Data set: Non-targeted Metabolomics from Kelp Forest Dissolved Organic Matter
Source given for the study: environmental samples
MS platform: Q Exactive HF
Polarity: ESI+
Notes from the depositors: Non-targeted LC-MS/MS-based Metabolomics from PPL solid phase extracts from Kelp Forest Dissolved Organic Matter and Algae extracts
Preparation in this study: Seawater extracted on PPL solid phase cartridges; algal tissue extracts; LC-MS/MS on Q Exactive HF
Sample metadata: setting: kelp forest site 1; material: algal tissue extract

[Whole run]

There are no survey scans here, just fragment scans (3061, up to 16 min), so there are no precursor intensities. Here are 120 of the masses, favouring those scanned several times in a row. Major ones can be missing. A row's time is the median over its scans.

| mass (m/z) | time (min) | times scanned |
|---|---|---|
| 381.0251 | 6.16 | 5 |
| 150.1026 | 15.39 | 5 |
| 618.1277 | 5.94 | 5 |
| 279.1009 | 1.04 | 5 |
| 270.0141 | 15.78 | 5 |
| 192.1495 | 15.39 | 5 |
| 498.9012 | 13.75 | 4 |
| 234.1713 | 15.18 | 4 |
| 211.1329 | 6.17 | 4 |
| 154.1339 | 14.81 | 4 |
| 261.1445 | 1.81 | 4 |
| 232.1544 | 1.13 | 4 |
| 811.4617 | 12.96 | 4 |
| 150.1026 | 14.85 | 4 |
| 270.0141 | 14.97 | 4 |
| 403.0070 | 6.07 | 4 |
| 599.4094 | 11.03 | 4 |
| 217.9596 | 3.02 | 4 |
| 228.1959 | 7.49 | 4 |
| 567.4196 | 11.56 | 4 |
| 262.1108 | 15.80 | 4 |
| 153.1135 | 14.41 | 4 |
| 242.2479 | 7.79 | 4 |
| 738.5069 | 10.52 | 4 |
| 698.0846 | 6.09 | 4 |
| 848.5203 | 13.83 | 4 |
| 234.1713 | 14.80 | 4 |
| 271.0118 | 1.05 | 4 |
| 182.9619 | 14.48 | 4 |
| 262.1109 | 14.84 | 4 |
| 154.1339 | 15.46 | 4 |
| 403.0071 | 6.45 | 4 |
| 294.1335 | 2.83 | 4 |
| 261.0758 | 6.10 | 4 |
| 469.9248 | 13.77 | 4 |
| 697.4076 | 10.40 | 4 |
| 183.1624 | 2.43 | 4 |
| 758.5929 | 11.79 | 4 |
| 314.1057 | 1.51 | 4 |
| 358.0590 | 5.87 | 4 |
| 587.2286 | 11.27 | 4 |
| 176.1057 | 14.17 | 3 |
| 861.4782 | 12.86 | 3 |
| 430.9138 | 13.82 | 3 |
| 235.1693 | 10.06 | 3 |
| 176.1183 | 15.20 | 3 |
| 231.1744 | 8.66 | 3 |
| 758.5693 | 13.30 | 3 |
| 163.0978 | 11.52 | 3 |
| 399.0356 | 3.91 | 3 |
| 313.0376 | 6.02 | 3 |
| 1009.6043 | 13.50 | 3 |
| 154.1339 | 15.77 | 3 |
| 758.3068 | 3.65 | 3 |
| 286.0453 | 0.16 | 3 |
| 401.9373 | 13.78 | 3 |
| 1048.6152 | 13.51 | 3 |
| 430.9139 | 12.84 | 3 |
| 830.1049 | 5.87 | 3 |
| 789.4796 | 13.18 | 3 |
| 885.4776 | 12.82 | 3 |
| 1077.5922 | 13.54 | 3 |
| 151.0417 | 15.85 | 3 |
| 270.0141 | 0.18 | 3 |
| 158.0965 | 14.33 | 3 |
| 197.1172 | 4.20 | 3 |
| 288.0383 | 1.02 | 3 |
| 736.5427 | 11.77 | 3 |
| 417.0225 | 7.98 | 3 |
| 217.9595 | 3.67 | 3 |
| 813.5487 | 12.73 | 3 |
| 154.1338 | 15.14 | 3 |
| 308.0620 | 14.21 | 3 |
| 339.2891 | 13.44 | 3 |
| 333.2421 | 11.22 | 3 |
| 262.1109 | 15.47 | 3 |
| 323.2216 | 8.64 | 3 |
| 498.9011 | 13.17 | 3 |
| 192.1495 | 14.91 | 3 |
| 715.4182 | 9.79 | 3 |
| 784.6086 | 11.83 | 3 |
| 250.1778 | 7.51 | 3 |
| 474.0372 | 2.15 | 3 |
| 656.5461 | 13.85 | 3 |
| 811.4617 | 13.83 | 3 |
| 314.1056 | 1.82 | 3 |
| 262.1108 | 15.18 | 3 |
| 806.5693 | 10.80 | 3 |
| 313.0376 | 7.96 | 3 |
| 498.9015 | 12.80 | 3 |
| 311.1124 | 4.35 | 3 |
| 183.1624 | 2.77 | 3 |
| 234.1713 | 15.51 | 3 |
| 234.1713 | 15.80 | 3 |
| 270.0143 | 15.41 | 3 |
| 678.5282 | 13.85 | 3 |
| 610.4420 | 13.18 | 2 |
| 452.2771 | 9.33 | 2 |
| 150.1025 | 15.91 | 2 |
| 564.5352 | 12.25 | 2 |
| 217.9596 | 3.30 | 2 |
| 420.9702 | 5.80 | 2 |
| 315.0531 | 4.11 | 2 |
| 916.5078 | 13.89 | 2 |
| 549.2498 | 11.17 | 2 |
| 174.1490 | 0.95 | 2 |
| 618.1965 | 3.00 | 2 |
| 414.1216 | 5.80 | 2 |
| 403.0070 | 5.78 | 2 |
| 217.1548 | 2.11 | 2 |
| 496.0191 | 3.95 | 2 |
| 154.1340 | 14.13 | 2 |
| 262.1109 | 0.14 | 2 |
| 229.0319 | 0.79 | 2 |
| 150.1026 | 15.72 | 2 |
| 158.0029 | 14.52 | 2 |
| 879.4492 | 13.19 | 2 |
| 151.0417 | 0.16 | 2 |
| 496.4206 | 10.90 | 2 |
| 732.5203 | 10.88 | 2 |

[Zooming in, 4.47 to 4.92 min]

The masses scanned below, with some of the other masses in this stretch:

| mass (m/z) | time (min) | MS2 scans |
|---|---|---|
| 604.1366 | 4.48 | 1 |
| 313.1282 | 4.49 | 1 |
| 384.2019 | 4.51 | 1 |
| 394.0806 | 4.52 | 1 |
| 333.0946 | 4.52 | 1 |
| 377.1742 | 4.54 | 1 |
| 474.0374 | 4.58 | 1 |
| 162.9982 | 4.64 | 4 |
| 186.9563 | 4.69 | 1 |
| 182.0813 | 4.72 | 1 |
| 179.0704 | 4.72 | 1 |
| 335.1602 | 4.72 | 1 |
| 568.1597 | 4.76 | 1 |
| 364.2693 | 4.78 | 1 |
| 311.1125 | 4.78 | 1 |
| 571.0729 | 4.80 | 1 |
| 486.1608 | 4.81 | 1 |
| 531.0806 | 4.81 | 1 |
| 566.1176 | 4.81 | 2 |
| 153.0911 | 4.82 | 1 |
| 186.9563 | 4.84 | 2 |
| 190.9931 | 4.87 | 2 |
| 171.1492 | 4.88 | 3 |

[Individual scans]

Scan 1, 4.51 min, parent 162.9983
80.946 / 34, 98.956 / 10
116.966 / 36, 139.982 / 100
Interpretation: Likely inorganic or metal-containing ion. (p = 0.80)

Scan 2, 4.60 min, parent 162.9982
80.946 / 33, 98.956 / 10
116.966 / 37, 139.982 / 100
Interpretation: Likely inorganic or metal-containing ion. (p = 0.80)

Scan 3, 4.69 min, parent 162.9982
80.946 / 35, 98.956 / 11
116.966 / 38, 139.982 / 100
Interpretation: Likely inorganic or metal-containing ion. (p = 0.80)

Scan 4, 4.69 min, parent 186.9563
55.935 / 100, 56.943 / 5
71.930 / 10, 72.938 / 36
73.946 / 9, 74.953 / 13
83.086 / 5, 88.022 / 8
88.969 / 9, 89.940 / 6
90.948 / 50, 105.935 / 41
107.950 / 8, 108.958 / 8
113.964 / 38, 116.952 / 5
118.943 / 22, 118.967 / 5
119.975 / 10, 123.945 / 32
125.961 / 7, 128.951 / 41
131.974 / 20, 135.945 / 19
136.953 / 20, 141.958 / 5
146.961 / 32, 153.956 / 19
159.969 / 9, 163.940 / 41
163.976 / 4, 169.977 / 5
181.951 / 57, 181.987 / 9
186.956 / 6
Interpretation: Likely inorganic or metal-containing ion. (p = 0.80)

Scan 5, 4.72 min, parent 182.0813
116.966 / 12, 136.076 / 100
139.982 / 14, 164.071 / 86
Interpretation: Ion C9H12NO3+, likely [M+H]+ of C9H11NO3; structure open. (p = 0.85).
Assigned peaks: 164.071 C9H10NO2+ (loss of H2O); 136.076 C8H10NO+ (loss of CH2O2)
Possible structures for C9H11NO3 [M+H]+ (probability): Tyrosine, NC(Cc1ccc(O)cc1)C(=O)O 13%; none of these 87%

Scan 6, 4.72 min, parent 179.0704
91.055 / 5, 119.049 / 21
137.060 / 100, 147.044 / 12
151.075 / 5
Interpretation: Composition C10H11O3+; not identified further. (p = 1.00).
Assigned peaks: 151.075 C9H11O2+ (loss of CO); 147.044 C9H7O2+ (loss of CH4O); 137.060 C8H9O2+ (loss of C2H2O); 119.049 C8H7O+ (loss of C2H4O2); 91.055 C7H7+ (loss of C3H4O3)

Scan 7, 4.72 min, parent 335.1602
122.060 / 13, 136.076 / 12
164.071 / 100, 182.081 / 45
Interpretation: Composition C17H23N2O5+; not identified further. (p = 0.97).
Assigned peaks: 182.081 C9H12NO3+ (loss of C8H11NO2); 164.071 C9H10NO2+ (loss of C8H13NO3); 136.076 C8H10NO+ (loss of C9H13NO4); 122.060 C7H8NO+
Possible structures for C17H22N2O5 [M+H]+ (probability): CC(=O)c1c(C)[nH]c(C(=O)N2CC3COCCC3(C(=O)O)C2)c1C 28%; none of these 72%

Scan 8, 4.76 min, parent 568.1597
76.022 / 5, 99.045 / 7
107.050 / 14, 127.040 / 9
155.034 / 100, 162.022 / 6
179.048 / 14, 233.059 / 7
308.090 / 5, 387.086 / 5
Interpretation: Low-mass fragments fit 127.040 C6H7O3+, 107.050 C7H7O+, 99.045 C5H7O2+. Ranked ion formulas (unconfirmed): C24H30N3O11S+ 0.47.

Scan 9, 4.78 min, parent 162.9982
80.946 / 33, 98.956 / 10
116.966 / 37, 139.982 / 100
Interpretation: Likely inorganic or metal-containing ion. (p = 0.80)

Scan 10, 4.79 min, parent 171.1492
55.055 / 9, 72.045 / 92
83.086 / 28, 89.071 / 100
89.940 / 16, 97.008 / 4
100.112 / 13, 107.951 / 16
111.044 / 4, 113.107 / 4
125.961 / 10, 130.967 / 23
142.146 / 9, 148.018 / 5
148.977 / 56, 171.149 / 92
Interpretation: Ion C9H19N2O+, likely [M+H]+ of C9H18N2O; structure open. (p = 0.88).
Assigned peaks: 171.149 precursor; 113.107 C6H13N2+ (loss of C3H6O); 100.112 C6H14N+ (loss of C3H5NO); 89.071 C3H9N2O+ (loss of C6H10); 83.086 C6H11+ (loss of C3H8N2O); 72.045 C3H6NO+ (loss of C6H13N); 55.055 C4H7+ (loss of C5H12N2O)
Possible structures for C9H18N2O [M+H]+ (probability): 3-Cyclohexyl-1,1-dimethylurea, CN(C)C(=O)NC1CCCCC1 38%; none of these 62%

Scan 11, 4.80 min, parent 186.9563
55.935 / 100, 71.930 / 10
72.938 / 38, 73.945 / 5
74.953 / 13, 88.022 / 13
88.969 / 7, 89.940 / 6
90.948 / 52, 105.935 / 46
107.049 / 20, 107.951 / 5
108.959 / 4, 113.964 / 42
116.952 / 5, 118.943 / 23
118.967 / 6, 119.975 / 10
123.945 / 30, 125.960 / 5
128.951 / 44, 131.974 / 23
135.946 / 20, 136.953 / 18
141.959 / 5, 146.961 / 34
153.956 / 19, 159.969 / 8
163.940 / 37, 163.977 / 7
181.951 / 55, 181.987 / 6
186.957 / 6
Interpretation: Likely inorganic or metal-containing ion. (p = 0.80)

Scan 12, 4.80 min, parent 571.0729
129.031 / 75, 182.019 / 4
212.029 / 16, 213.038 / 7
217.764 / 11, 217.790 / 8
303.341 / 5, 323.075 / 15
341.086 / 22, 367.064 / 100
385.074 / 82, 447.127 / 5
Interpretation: Ranked ion formulas (unconfirmed): C21H24NaO15S+ 0.85. The first would be C21H24O15S as [M+Na]+. Assuming C21H24NaO15S+: assigned ions: 447.127 C20H24NaO10+, 385.074 C18H18NaO6S+, 129.031 C7H6NaO+.

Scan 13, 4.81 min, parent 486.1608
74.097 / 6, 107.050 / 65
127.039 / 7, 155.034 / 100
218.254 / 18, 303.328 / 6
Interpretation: Tentative composition C21H28NO12+. (p = 0.78).
Assigned peaks: 155.034 C7H7O4+; 127.039 C6H7O3+; 107.050 C7H7O+

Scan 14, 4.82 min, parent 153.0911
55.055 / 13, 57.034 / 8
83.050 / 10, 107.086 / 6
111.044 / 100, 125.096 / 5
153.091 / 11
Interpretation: Composition C9H13O2+; not identified further. (p = 1.00).
Assigned peaks: 153.091 precursor; 125.096 C8H13O+ (loss of CO); 111.044 C6H7O2+ (loss of C3H6); 107.086 C8H11+ (loss of CH2O2); 83.050 C5H7O+ (loss of C4H6O); 57.034 C3H5O+ (loss of C6H8O); 55.055 C4H7+ (loss of C5H6O2)

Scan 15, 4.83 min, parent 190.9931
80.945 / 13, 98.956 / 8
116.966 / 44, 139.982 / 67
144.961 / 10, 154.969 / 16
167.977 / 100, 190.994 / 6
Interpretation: Likely inorganic or metal-containing ion. (p = 0.80)

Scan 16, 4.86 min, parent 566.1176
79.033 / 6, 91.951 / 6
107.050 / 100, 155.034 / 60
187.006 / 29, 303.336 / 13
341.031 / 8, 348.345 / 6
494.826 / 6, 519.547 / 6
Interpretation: Low-mass fragments fit 155.034 C7H7O4+, 107.050 C7H7O+.

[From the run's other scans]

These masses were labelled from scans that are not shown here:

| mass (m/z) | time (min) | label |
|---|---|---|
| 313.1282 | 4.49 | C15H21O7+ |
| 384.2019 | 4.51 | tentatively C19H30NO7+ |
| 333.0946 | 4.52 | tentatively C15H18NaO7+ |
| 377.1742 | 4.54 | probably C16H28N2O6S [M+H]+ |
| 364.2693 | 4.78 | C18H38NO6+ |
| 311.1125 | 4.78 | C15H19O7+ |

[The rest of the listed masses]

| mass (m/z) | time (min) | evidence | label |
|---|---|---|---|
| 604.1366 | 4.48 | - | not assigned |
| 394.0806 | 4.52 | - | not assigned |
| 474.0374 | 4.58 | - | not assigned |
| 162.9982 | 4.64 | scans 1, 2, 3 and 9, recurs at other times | probably an inorganic or metal-containing ion (perhaps background, or a peak's tail) |
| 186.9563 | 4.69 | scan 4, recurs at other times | probably an inorganic or metal-containing ion (perhaps background, or a peak's tail) |
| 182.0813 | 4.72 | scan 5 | probably C9H11NO3 [M+H]+ |
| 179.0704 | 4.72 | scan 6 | C10H11O3+ |
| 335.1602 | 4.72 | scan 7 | C17H23N2O5+ |
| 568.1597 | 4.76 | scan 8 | not assigned |
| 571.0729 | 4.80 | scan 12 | not assigned |
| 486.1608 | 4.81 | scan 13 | tentatively C21H28NO12+ |
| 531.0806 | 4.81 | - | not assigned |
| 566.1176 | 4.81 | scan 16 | not assigned |
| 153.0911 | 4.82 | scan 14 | C9H13O2+ |
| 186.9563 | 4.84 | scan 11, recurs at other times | probably an inorganic or metal-containing ion (perhaps background, or a peak's tail) |
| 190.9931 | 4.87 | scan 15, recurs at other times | probably an inorganic or metal-containing ion (perhaps background, or a peak's tail) |
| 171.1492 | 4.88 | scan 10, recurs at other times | probably C9H18N2O [M+H]+ (perhaps background, or a peak's tail) |